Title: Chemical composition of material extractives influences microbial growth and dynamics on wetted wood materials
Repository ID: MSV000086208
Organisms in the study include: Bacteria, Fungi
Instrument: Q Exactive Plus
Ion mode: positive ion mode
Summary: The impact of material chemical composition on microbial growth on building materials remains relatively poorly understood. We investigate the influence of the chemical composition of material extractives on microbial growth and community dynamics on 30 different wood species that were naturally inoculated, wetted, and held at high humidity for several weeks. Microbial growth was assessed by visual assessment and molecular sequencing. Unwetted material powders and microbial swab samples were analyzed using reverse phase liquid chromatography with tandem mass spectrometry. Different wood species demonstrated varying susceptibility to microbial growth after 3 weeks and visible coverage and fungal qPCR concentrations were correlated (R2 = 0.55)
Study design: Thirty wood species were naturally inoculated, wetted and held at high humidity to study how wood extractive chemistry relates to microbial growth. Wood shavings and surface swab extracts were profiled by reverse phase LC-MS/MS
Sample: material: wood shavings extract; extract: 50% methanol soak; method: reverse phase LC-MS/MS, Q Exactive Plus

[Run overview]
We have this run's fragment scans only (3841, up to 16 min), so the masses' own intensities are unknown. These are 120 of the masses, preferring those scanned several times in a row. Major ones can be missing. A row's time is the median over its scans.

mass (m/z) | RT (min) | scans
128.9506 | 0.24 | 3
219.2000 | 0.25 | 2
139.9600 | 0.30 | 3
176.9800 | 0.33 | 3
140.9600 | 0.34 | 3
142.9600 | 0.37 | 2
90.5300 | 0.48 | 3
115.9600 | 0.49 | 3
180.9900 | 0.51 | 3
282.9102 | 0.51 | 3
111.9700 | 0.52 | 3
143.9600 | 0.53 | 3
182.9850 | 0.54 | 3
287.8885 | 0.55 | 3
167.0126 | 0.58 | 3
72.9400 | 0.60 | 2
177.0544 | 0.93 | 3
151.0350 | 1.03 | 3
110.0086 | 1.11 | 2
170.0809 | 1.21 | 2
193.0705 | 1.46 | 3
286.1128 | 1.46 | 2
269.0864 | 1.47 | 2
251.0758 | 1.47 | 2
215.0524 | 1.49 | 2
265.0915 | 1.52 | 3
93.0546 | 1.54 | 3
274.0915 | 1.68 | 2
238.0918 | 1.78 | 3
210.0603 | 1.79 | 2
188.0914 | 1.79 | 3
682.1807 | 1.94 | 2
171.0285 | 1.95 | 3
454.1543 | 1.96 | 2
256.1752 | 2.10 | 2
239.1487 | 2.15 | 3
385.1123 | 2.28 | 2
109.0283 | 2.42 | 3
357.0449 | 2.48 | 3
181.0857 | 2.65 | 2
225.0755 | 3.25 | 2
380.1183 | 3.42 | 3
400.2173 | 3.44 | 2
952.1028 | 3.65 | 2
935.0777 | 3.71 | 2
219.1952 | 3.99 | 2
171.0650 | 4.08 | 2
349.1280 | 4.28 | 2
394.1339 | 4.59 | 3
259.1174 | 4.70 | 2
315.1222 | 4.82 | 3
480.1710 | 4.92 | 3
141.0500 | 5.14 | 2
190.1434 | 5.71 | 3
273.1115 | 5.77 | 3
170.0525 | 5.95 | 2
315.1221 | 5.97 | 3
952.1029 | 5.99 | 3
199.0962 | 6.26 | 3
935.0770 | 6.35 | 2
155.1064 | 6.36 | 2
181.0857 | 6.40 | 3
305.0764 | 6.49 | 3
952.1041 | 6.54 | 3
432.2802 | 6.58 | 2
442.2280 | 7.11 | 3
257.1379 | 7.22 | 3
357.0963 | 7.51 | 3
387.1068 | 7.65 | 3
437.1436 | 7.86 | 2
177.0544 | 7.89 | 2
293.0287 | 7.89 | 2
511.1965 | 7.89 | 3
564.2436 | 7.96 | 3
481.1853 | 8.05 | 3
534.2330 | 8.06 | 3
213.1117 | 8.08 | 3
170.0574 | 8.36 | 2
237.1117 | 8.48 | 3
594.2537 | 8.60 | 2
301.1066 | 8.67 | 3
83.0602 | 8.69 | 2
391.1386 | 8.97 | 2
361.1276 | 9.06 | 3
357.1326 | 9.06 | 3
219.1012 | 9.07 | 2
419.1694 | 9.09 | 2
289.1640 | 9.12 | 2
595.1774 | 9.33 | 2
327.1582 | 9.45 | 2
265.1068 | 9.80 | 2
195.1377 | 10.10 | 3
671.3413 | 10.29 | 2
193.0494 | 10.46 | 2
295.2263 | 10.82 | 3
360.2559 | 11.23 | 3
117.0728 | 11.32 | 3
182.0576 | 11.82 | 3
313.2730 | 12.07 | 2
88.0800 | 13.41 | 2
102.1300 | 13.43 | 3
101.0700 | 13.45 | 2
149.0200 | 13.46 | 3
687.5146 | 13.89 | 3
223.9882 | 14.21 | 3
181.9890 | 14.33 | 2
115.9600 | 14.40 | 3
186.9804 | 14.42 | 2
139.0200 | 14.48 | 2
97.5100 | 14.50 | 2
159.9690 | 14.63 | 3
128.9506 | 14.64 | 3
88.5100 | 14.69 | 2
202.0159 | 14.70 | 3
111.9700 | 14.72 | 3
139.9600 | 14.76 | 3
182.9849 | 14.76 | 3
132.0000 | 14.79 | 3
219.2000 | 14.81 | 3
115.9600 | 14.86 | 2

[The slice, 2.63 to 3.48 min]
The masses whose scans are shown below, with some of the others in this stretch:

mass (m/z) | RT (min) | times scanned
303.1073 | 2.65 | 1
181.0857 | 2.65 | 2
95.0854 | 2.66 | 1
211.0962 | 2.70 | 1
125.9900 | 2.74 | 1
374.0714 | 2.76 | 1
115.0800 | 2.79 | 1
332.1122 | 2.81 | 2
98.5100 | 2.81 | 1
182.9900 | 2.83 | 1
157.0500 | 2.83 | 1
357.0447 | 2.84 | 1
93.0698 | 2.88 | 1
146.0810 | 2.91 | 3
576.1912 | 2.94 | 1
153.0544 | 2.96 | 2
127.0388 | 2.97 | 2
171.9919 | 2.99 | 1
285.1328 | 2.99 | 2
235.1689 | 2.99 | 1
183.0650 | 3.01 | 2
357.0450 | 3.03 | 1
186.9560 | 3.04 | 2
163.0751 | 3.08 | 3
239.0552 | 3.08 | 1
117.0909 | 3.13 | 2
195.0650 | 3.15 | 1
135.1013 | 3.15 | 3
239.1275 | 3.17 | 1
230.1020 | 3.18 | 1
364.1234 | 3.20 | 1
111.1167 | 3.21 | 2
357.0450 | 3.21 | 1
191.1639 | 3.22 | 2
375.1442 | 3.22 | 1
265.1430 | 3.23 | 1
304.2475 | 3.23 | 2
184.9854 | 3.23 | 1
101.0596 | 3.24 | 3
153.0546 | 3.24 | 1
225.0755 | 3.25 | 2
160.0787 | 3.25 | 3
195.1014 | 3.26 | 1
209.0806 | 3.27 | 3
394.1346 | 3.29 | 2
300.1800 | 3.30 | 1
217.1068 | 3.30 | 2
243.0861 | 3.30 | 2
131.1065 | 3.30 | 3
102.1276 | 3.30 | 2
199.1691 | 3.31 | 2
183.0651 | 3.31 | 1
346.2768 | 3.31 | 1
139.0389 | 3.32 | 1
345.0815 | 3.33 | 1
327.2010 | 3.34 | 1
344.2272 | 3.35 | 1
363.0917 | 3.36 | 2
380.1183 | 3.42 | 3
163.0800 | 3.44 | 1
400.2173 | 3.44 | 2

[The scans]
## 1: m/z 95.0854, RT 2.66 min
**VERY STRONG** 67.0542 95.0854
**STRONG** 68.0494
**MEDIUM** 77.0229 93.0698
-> The ion is C7H11+.
Annotated peaks:
  67.0542: C5H7+ loss of C2H4
  95.0854: C7H11+ precursor

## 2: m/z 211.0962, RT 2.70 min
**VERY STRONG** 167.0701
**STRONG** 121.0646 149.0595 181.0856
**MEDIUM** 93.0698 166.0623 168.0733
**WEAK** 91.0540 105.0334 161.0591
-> The ion is C11H15O4+.
Annotated peaks:
  91.0540: C7H7+ loss of C4H8O4
  93.0698: C7H9+ loss of C4H6O4
  121.0646: C8H9O+ loss of C3H6O3
  149.0595: C9H9O2+ loss of C2H6O2
  161.0591: C10H9O2+
  167.0701: C9H11O3+ loss of C2H4O
  181.0856: C10H13O3+ loss of CH2O

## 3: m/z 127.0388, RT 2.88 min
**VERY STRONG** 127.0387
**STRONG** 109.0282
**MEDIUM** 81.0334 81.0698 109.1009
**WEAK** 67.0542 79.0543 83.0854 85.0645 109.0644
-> The ion is C6H7O3+.
Annotated peaks:
  81.0334: C5H5O+ loss of CH2O2
  109.0282: C6H5O2+ loss of H2O
  127.0387: C6H7O3+ precursor

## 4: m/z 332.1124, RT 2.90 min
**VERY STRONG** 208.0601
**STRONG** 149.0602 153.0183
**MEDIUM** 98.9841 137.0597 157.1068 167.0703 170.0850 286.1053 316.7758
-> C17H18NO6+; most likely C17H17NO6 as [M+H]+. No structure assigned.
Annotated peaks:
  137.0597: C8H9O2+ loss of C9H9NO4
  149.0602: C9H9O2+ loss of C8H9NO4
  153.0183: C7H5O4+ loss of C10H13NO2
  167.0703: C9H11O3+ loss of C8H7NO3
  208.0601: C10H10NO4+ loss of C7H8O2
  286.1053: C16H16NO4+ loss of CH2O2

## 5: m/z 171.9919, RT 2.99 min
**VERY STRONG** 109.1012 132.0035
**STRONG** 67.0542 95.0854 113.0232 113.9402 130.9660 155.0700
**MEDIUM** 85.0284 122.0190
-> No annotation.

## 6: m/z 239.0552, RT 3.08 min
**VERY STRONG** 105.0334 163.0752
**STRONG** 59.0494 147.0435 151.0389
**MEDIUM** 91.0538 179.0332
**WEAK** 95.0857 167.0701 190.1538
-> Ion formula probably C11H11O6+.
Possible structures for C11H10O6 [M+H]+ (probability):
  2-(benzoyloxy)butanedioic acid, O=C(O)CC(OC(=O)c1ccccc1)C(=O)O 0.19
  not listed 0.81
Annotated peaks:
  59.0494: C3H7O+ loss of C8H4O5
  91.0538: C7H7+ loss of C4H4O6
  105.0334: C7H5O+ loss of C4H6O5
  147.0435: C9H7O2+ loss of C2H4O4
  151.0389: C8H7O3+ loss of C3H4O3
  167.0701: C9H11O3+ loss of C2O3
  179.0332: C9H7O4+ loss of C2H4O2

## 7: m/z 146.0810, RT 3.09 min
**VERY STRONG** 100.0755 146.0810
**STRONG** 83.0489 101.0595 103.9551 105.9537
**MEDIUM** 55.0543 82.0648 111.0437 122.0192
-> C6H12NO3+; most likely C6H11NO3 as [M+H]+. No structure assigned.
Possible structures for C6H11NO3 [M+H]+ (probability):
  CN1CC(O)CC1C(=O)O 0.04
  O=C(O)C1CCC(O)CN1 0.04
  O=C(O)C1CC(O)CCN1 0.03
  not listed 0.89
Annotated peaks:
  55.0543: C4H7+ loss of C2H5NO3
  82.0648: C5H8N+ loss of CH2O2 + H2O
  83.0489: C5H7O+ loss of CH5NO2
  100.0755: C5H10NO+ loss of CH2O2
  101.0595: C5H9O2+ loss of CH3NO
  111.0437: C6H7O2+ loss of H2O + NH3
  146.0810: C6H12NO3+ precursor

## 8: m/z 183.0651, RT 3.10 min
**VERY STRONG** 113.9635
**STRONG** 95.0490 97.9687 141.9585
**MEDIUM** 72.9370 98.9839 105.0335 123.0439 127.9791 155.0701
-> C9H11O4+; most likely C9H10O4 as [M+H]+. No structure assigned. Some main peaks are unassigned, so the spectrum may be mixed.

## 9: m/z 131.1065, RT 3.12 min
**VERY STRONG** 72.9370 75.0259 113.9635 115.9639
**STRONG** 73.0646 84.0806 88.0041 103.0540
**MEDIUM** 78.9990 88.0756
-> By mass alone: 88.0756 C4H10NO+, 84.0806 C5H10N+.

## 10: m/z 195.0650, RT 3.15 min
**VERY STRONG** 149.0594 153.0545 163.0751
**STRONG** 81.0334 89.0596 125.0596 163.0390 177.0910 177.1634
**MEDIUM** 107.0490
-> The ion is C10H11O4+.
Annotated peaks:
  81.0334: C5H5O+ loss of C5H6O3
  107.0490: C7H7O+ loss of C3H4O3
  125.0596: C7H9O2+ loss of C3H2O2
  149.0594: C9H9O2+ loss of CH2O2
  153.0545: C8H9O3+ loss of C2H2O
  163.0390: C9H7O3+ loss of CH4O

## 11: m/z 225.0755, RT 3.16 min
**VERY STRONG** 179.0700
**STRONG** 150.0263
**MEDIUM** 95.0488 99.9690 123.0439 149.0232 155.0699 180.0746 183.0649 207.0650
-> C11H13O5+; most likely C11H12O5 as [M+H]+. No structure assigned.
Annotated peaks:
  95.0488: C6H7O+ loss of C5H6O4
  123.0439: C7H7O2+ loss of C4H6O3
  149.0232: C8H5O3+ loss of C3H8O2
  155.0699: C8H11O3+ loss of C3H2O2
  179.0700: C10H11O3+ loss of CH2O2
  183.0649: C9H11O4+ loss of C2H2O
  207.0650: C11H11O4+ loss of H2O

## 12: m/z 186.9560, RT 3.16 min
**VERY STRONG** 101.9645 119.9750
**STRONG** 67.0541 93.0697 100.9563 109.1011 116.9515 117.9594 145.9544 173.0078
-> Reads as inorganic or metal-containing ion.

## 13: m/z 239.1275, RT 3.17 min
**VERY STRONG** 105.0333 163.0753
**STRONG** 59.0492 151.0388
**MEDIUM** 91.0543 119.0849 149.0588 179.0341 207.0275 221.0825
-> C13H19O4+; most likely C13H18O4 as [M+H]+. No structure assigned.
Possible structures for C13H18O4 [M+H]+ (probability):
  2-[2-(2-methoxyethoxy)ethoxy]-1-phenylethanone, COCCOCCOCC(=O)c1ccccc1 0.14
  1-(2-hydroxypropoxy)propan-2-yl benzoate, CC(O)COCC(C)OC(=O)c1ccccc1 0.09
  not listed 0.77
Annotated peaks:
  59.0492: C3H7O+ loss of C10H12O3
  91.0543: C7H7+ loss of C6H12O4
  105.0333: C7H5O+ loss of C6H14O3
  119.0849: C9H11+ loss of C4H8O4
  149.0588: C9H9O2+ loss of C4H10O2
  151.0388: C8H7O3+ loss of C5H12O
  163.0753: C10H11O2+ loss of C3H8O2

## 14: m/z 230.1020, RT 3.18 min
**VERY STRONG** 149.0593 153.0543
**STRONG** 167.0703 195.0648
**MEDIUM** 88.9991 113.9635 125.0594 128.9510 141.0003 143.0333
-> C10H16NO5+; most likely C10H12O5 as [M+NH4]+. No structure assigned.
Annotated peaks:
  125.0594: C7H9O2+ loss of C3H7NO3
  143.0333: C6H7O4+ loss of C4H9NO
  149.0593: C9H9O2+
  153.0543: C8H9O3+ loss of C2H7NO2
  167.0703: C9H11O3+ loss of CH5NO2
  195.0648: C10H11O4+ loss of H2O + NH3

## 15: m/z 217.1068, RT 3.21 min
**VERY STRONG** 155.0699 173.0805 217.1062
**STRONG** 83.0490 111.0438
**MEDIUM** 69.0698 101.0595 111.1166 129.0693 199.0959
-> The ion is C10H17O5+.
Annotated peaks:
  69.0698: C5H9+ loss of C5H8O5
  83.0490: C5H7O+ loss of C5H10O4
  101.0595: C5H9O2+ loss of C5H8O3
  111.0438: C6H7O2+ loss of C4H10O3
  111.1166: C8H15+ loss of C2H2O5
  155.0699: C8H11O3+ loss of C2H6O2
  173.0805: C8H13O4+ loss of C2H4O
  199.0959: C10H15O4+ loss of H2O
  217.1062: C10H17O5+ precursor

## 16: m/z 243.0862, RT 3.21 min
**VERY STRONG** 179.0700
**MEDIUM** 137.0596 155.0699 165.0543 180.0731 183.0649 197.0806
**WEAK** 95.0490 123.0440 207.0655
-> C11H15O6+; most likely C11H14O6 as [M+H]+. No structure assigned.
Annotated peaks:
  123.0440: C7H7O2+ loss of C4H8O4
  137.0596: C8H9O2+ loss of C3H6O4
  155.0699: C8H11O3+ loss of C3H4O3
  165.0543: C9H9O3+ loss of C2H6O3
  179.0700: C10H11O3+ loss of CH2O2 + H2O
  183.0649: C9H11O4+ loss of C2H4O2
  197.0806: C10H13O4+ loss of CH2O2

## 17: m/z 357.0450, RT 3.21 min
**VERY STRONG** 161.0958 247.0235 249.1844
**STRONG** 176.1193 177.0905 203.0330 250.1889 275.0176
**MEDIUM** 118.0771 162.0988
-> Likely Chebulic acid, O=C(O)CC(C(=O)O)C1c2c(cc(O)c(O)c2O)C(=O)OC1C(=O)O or a close isomer (C14H12O11, [M+H]+).
Possible structures for C14H12O11 [M+H]+ (probability):
  Chebulic acid, O=C(O)CC(C(=O)O)C1c2c(cc(O)c(O)c2O)C(=O)OC1C(=O)O 0.18
  O=COC1OC(=O)c2cc(O)c(O)c(O)c2C1C(CC(=O)O)C(=O)O 0.08
  O=COC(CC(=O)O)C1c2c(cc(O)c(O)c2O)C(=O)OC1C(=O)O 0.08
  not listed 0.66
Annotated peaks:
  118.0771: C9H10+•
  203.0330: C11H7O4+ loss of C3H6O7
  247.0235: C12H7O6+ loss of C2H6O5
  275.0176: C13H7O7+

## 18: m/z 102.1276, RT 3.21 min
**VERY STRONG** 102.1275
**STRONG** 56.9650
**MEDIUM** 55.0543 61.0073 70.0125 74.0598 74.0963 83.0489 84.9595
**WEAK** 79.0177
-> The ion is C6H16N+.

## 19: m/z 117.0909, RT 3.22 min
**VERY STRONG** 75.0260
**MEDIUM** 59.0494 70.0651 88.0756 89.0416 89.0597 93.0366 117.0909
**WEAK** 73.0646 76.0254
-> The ion is C6H13O2+. This scan alone may not settle the call. Some main peaks are unassigned, so the spectrum may be mixed.

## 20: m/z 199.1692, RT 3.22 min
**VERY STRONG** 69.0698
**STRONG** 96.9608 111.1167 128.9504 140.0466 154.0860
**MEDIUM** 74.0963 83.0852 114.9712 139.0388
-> The ion is C12H23O2+. This scan alone may not settle the call.
Possible structures for C12H22O2 [M+H]+ (probability):
  5-Dodecanolide, CCCCCCCC1CCCC(=O)O1 0.09
  Citronellyl acetate, CC(=O)OCCC(C)CCC=C(C)C 0.07
  10-Methylundecan-5-olide, CC(C)CCCCC1CCCC(=O)O1 0.05
  7-Hexyloxepan-2-one, CCCCCCC1CCCCC(=O)O1 0.04
  not listed 0.75
Annotated peaks:
  69.0698: C5H9+ loss of C7H14O2
  83.0852: C6H11+ loss of C6H12O2
  111.1167: C8H15+ loss of C4H8O2

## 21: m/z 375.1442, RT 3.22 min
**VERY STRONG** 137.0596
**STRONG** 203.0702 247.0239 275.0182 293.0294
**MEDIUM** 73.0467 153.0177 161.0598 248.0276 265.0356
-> C20H23O7+; most likely C20H22O7 as [M+H]+. No structure assigned.
Annotated peaks:
  137.0596: C8H9O2+
  153.0177: C7H5O4+
  161.0598: C10H9O2+
  203.0702: C12H11O3+ loss of C8H12O4
  247.0239: C12H7O6+ loss of C8H16O
  275.0182: C13H7O7+ loss of C7H16

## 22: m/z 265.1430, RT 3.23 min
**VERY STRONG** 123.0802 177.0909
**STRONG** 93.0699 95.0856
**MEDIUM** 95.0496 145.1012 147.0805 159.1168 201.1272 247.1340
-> The ion is C15H21O4+.
Annotated peaks:
  93.0699: C7H9+ loss of C8H12O4
  95.0496: C6H7O+ loss of C9H14O3
  95.0856: C7H11+ loss of C8H10O4
  123.0802: C8H11O+ loss of C7H10O3
  145.1012: C11H13+ loss of C4H8O4
  147.0805: C10H11O+ loss of C5H10O3
  159.1168: C12H15+ loss of C3H6O4
  177.0909: C11H13O2+ loss of C4H8O2
  201.1272: C14H17O+ loss of CH2O2 + H2O

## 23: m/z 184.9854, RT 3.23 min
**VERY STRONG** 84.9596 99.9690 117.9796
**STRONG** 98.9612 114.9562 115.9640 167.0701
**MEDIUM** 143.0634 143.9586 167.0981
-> Reads as inorganic or metal-containing ion.

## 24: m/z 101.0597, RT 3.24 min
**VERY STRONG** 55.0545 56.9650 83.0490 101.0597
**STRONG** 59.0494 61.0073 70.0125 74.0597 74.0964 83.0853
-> The ion is C5H9O2+. Possibly formed in the source.
Annotated peaks:
  55.0545: C4H7+ loss of CH2O2
  59.0494: C3H7O+ loss of C2H2O
  83.0490: C5H7O+ loss of H2O
  101.0597: C5H9O2+ precursor

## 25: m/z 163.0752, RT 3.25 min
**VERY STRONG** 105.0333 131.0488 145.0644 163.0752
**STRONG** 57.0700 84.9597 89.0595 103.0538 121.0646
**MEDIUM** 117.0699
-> The ion is C10H11O2+.
Annotated peaks:
  103.0538: C8H7+ loss of C2H4O2
  105.0333: C7H5O+ loss of C3H6O
  117.0699: C9H9+ loss of CH2O2
  121.0646: C8H9O+ loss of C2H2O
  131.0488: C9H7O+ loss of CH4O
  145.0644: C10H9O+ loss of H2O
  163.0752: C10H11O2+ precursor

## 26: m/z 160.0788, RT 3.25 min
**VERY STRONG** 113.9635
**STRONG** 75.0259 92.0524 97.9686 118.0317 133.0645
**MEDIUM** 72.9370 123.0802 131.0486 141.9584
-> Mass differences fit C3H6 to 118.0317.

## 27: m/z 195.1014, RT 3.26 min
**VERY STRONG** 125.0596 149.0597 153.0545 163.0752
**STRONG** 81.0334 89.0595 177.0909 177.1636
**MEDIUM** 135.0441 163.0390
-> C11H15O3+; most likely C11H14O3 as [M+H]+. No structure assigned.
Annotated peaks:
  81.0334: C5H5O+ loss of C6H10O2
  125.0596: C7H9O2+ loss of C4H6O
  135.0441: C8H7O2+ loss of C3H8O
  149.0597: C9H9O2+ loss of C2H6O
  153.0545: C8H9O3+ loss of C3H6
  163.0752: C10H11O2+ loss of CH4O
  177.0909: C11H13O2+ loss of H2O

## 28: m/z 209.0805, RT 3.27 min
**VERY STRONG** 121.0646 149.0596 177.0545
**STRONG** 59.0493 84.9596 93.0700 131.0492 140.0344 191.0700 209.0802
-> C11H12O4, [M+H]+: Sinapaldehyde or an isomer (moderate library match). COc1cc(C=CC=O)cc(OC)c1O.
Annotated peaks:
  93.0700: C7H9+ loss of C4H4O4
  121.0646: C8H9O+ loss of C3H4O3
  131.0492: C9H7O+ loss of C2H6O3
  149.0596: C9H9O2+ loss of C2H4O2
  177.0545: C10H9O3+ loss of CH4O
  191.0700: C11H11O3+ loss of H2O
  209.0802: C11H13O4+ precursor

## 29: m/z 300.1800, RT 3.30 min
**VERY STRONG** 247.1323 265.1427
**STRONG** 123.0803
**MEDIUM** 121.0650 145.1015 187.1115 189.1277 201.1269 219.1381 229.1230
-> C15H26NO5+; most likely C15H22O5 as [M+NH4]+. No structure assigned.
Annotated peaks:
  121.0650: C8H9O+ loss of C7H17NO4
  123.0803: C8H11O+ loss of C7H15NO4
  145.1015: C11H13+
  187.1115: C13H15O+
  189.1277: C13H17O+
  201.1269: C14H17O+
  219.1381: C14H19O2+
  229.1230: C15H17O2+
  247.1323: C15H19O3+ loss of 2 H2O + NH3
  265.1427: C15H21O4+ loss of H2O + NH3

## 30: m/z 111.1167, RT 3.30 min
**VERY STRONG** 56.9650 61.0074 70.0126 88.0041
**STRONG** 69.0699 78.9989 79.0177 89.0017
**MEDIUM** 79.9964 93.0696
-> The ion is C8H15+. Possibly formed in the source. Some main peaks are unassigned, so the spectrum may be mixed.

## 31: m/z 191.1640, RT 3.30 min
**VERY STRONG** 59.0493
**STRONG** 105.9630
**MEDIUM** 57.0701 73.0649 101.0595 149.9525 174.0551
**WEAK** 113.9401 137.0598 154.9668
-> C10H23O3+; most likely C10H22O3 as [M+H]+. No structure assigned. Class: Organooxygen compounds.
Possible structures for C10H22O3 [M+H]+ (probability):
  1-(1-butoxypropan-2-yloxy)propan-2-ol, CCCCOCC(C)OCC(C)O 0.18
  2-(2-butoxypropoxy)propan-1-ol, CCCCOC(C)COC(C)CO 0.05
  not listed 0.77
Annotated peaks:
  57.0701: C4H9+ loss of C6H14O3
  59.0493: C3H7O+ loss of C7H16O2
  73.0649: C4H9O+ loss of C6H14O2
  101.0595: C5H9O2+

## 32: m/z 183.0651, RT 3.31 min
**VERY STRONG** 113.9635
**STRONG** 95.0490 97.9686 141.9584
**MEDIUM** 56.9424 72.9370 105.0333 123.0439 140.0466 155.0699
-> C9H11O4+; most likely C9H10O4 as [M+H]+. No structure assigned. Some main peaks are unassigned, so the spectrum may be mixed.

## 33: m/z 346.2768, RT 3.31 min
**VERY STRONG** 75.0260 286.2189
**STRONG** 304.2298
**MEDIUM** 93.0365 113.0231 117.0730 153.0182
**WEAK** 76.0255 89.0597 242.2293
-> Ranked ion formulas (unconfirmed): C19H40NO2S+, score 0.26. Mass differences fit C3H6 to 304.2298. By mass alone: 113.0231 C5H5O3+.

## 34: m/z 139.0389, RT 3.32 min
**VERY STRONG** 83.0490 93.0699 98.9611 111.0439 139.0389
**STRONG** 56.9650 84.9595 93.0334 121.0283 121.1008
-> The ion is C7H7O3+.

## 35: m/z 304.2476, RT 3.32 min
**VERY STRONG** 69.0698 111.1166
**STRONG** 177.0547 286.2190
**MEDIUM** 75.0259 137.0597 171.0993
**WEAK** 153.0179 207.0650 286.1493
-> [M+NH4]+ of C16H30O4, probably 2,2,4-Trimethyl-1,3-pentadienol diisobutyrate, CC(C)C(=O)OCC(C)(C)C(OC(=O)C(C)C)C(C)C.
Possible structures for C16H30O4 [M+NH4]+ (probability):
  2,2,4-Trimethyl-1,3-pentadienol diisobutyrate, CC(C)C(=O)OCC(C)(C)C(OC(=O)C(C)C)C(C)C 0.85
  not listed 0.15
Annotated peaks:
  69.0698: C5H9+
  111.1166: C8H15+ loss of C8H19NO4
  137.0597: C8H9O2+

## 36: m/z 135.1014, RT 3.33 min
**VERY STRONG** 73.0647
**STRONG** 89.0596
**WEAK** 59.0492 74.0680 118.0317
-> [M+H]+ of C6H14O3, probably 2-(2-Ethoxyethoxy)ethanol, CCOCCOCCO.
Possible structures for C6H14O3 [M+H]+ (probability):
  2-(2-Ethoxyethoxy)ethanol, CCOCCOCCO 0.80
  not listed 0.20
Annotated peaks:
  73.0647: C4H9O+ (piece *CCOCC)
  89.0596: C4H9O2+ loss of C2H6O

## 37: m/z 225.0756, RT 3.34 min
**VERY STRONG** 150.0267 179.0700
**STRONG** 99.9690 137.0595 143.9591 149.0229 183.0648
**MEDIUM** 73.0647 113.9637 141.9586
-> C11H13O5+; most likely C11H12O5 as [M+H]+. No structure assigned.
Annotated peaks:
  73.0647: C4H9O+ loss of C7H4O4
  137.0595: C8H9O2+ loss of C3H4O3
  149.0229: C8H5O3+ loss of C3H8O2
  179.0700: C10H11O3+ loss of CH2O2
  183.0648: C9H11O4+ loss of C2H2O

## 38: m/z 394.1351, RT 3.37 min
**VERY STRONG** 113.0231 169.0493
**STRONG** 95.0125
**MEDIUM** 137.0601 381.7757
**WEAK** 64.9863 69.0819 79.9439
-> C15H24NO11+; most likely C15H20O11 as [M+NH4]+. No structure assigned.
Possible structures for C15H20O11 [M+NH4]+ (probability):
  (2,3,5,6-tetraacetyloxyoxan-4-yl) acetate, CC(=O)OC1OC(OC(C)=O)C(OC(C)=O)C(OC(C)=O)C1OC(C)=O 0.07
  COC1OC(C(=O)OC(C)=O)C(OC(C)=O)C(OC(C)=O)C1OC(C)=O 0.07
  COC(=O)C1OC(OC(C)=O)C(OC(C)=O)C(OC(C)=O)C1OC(C)=O 0.04
  not listed 0.82
Annotated peaks:
  95.0125: C5H3O2+
  113.0231: C5H5O3+
  137.0601: C8H9O2+
  169.0493: C8H9O4+

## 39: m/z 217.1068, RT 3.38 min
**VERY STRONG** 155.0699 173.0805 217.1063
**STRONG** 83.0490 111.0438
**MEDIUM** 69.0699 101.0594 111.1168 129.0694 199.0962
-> The ion is C10H17O5+.
Annotated peaks:
  69.0699: C5H9+ loss of C5H8O5
  83.0490: C5H7O+ loss of C5H10O4
  101.0594: C5H9O2+ loss of C5H8O3
  111.0438: C6H7O2+ loss of C4H10O3
  111.1168: C8H15+ loss of C2H2O5
  155.0699: C8H11O3+ loss of C2H6O2
  173.0805: C8H13O4+ loss of C2H4O
  199.0962: C10H15O4+ loss of H2O
  217.1063: C10H17O5+ precursor

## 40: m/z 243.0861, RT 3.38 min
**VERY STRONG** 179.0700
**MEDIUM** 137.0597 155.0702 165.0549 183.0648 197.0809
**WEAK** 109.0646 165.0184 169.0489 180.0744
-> C11H15O6+; most likely C11H14O6 as [M+H]+. No structure assigned.
Annotated peaks:
  137.0597: C8H9O2+ loss of C3H6O4
  155.0702: C8H11O3+ loss of C3H4O3
  165.0549: C9H9O3+ loss of C2H6O3
  179.0700: C10H11O3+ loss of CH2O2 + H2O
  183.0648: C9H11O4+ loss of C2H4O2
  197.0809: C10H13O4+ loss of CH2O2

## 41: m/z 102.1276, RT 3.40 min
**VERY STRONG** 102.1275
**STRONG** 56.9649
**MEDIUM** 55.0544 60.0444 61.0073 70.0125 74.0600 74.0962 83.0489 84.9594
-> The ion is C6H16N+.

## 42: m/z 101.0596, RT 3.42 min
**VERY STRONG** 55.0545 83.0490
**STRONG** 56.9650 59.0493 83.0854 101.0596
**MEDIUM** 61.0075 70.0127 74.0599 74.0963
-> The ion is C5H9O2+. Possibly formed in the source.
Annotated peaks:
  55.0545: C4H7+ loss of CH2O2
  59.0493: C3H7O+ loss of C2H2O
  83.0490: C5H7O+ loss of H2O
  101.0596: C5H9O2+ precursor

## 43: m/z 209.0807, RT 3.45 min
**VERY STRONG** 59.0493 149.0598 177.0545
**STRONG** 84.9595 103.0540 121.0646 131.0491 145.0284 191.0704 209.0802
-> The ion is C11H13O4+.
Possible structures for C11H12O4 [M+H]+ (probability):
  Sinapaldehyde, COc1cc(C=CC=O)cc(OC)c1O 0.19
  Methyl ferulate, COC(=O)C=Cc1ccc(O)c(OC)c1 0.06
  not listed 0.75
Annotated peaks:
  59.0493: C3H7O+ loss of C8H6O3
  103.0540: C8H7+ loss of C3H6O4
  121.0646: C8H9O+ loss of C3H4O3
  131.0491: C9H7O+ loss of C2H6O3
  145.0284: C9H5O2+
  149.0598: C9H9O2+ loss of C2H4O2
  177.0545: C10H9O3+ loss of CH4O
  191.0704: C11H11O3+ loss of H2O
  209.0802: C11H13O4+ precursor

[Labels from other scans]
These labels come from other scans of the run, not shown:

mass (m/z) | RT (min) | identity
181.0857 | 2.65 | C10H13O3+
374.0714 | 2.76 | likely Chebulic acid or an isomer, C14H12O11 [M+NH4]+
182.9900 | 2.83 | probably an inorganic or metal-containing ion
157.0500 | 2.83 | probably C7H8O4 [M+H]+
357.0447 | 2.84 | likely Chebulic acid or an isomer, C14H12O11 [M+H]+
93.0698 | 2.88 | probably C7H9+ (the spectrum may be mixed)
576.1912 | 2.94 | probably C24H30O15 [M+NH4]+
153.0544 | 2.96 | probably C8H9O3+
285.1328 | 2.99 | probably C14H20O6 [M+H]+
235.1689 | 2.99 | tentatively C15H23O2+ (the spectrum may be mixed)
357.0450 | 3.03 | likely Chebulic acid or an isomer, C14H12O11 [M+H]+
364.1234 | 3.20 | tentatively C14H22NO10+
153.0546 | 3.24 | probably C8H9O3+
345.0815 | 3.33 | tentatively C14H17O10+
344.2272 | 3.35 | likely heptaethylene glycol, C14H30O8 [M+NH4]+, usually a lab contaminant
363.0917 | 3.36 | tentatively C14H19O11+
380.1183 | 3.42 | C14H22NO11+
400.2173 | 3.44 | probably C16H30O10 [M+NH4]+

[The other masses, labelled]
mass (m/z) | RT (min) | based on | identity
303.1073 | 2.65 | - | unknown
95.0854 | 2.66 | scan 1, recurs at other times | C7H11+ (perhaps background, or a peak's tail)
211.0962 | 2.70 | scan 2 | C11H15O4+
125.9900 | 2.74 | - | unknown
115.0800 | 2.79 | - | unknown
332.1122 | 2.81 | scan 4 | probably C17H17NO6 [M+H]+
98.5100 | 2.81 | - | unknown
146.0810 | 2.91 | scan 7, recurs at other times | probably C6H11NO3 [M+H]+ (perhaps background, or a peak's tail)
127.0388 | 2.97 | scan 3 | C6H7O3+
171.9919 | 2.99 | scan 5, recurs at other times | unknown (perhaps background, or a peak's tail)
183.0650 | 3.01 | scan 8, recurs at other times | probably C9H10O4 [M+H]+ (the spectrum may be mixed) (perhaps background, or a peak's tail)
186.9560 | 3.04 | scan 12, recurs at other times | probably an inorganic or metal-containing ion (perhaps background, or a peak's tail)
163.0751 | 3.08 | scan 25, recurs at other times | C10H11O2+ (perhaps background, or a peak's tail)
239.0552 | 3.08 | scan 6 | tentatively C11H11O6+
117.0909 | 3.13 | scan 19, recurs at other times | probably C6H13O2+ (the spectrum may be mixed) (perhaps background, or a peak's tail)
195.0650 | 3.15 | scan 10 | C10H11O4+
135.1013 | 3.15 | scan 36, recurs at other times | likely 2-(2-Ethoxyethoxy)ethanol, C6H14O3 [M+H]+, usually a lab contaminant (perhaps background, or a peak's tail)
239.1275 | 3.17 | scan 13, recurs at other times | probably C13H18O4 [M+H]+ (perhaps background, or a peak's tail)
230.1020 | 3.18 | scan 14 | probably C10H12O5 [M+NH4]+
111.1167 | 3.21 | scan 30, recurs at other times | probably C8H15+ (the spectrum may be mixed) (perhaps background, or a peak's tail)
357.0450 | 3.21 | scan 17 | likely Chebulic acid or an isomer, C14H12O11 [M+H]+
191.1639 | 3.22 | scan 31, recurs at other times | probably C10H22O3 [M+H]+ (perhaps background, or a peak's tail)
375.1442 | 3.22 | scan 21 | probably C20H22O7 [M+H]+
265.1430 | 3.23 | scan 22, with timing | probably [M+H-H2O]+ of the molecule that gives 300.1800 (C15H22O5)
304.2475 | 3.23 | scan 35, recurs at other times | likely 2,2,4-Trimethyl-1,3-pentadienol diisobutyrate, C16H30O4 [M+NH4]+, usually a lab contaminant (perhaps background, or a peak's tail)
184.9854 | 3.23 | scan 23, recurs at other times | probably an inorganic or metal-containing ion (perhaps background, or a peak's tail)
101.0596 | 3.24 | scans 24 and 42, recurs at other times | C5H9O2+ (perhaps background, or a peak's tail)
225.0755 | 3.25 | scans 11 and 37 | probably C11H12O5 [M+H]+
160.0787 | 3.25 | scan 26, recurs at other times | unknown (perhaps background, or a peak's tail)
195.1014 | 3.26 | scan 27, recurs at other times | probably C11H14O3 [M+H]+ (perhaps background, or a peak's tail)
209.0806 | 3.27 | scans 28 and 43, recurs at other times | tentatively Sinapaldehyde or an isomer, C11H12O4 [M+H]+ (perhaps background, or a peak's tail)
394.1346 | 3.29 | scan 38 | probably C15H20O11 [M+NH4]+
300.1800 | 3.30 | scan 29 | probably C15H22O5 [M+NH4]+
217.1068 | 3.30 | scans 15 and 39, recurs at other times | C10H17O5+ (perhaps background, or a peak's tail)
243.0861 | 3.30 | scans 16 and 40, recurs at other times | probably C11H14O6 [M+H]+ (perhaps background, or a peak's tail)
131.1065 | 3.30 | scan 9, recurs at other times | unknown (perhaps background, or a peak's tail)
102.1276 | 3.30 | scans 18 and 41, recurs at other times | probably C6H16N+ (perhaps background, or a peak's tail)
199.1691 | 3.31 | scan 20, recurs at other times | probably C12H23O2+ (perhaps background, or a peak's tail)
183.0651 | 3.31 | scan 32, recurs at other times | probably C9H10O4 [M+H]+ (the spectrum may be mixed) (perhaps background, or a peak's tail)
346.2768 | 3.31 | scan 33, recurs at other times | unknown (perhaps background, or a peak's tail)
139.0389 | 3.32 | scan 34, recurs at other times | probably C7H7O3+ (perhaps background, or a peak's tail)
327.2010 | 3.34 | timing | probably [M+H]+ of the molecule that gives 344.2272 (likely heptaethylene glycol), usually a lab contaminant
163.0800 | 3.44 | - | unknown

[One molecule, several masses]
- At 3.30 min, 2 masses probably come from one molecule, C15H22O5: 300.1800 [M+NH4]+ and 265.1430 [M+H-H2O]+.
- At 3.35 min, 2 masses probably come from one molecule, likely heptaethylene glycol (C14H30O8), usually a lab contaminant: 344.2272 [M+NH4]+ and 327.2010 [M+H]+.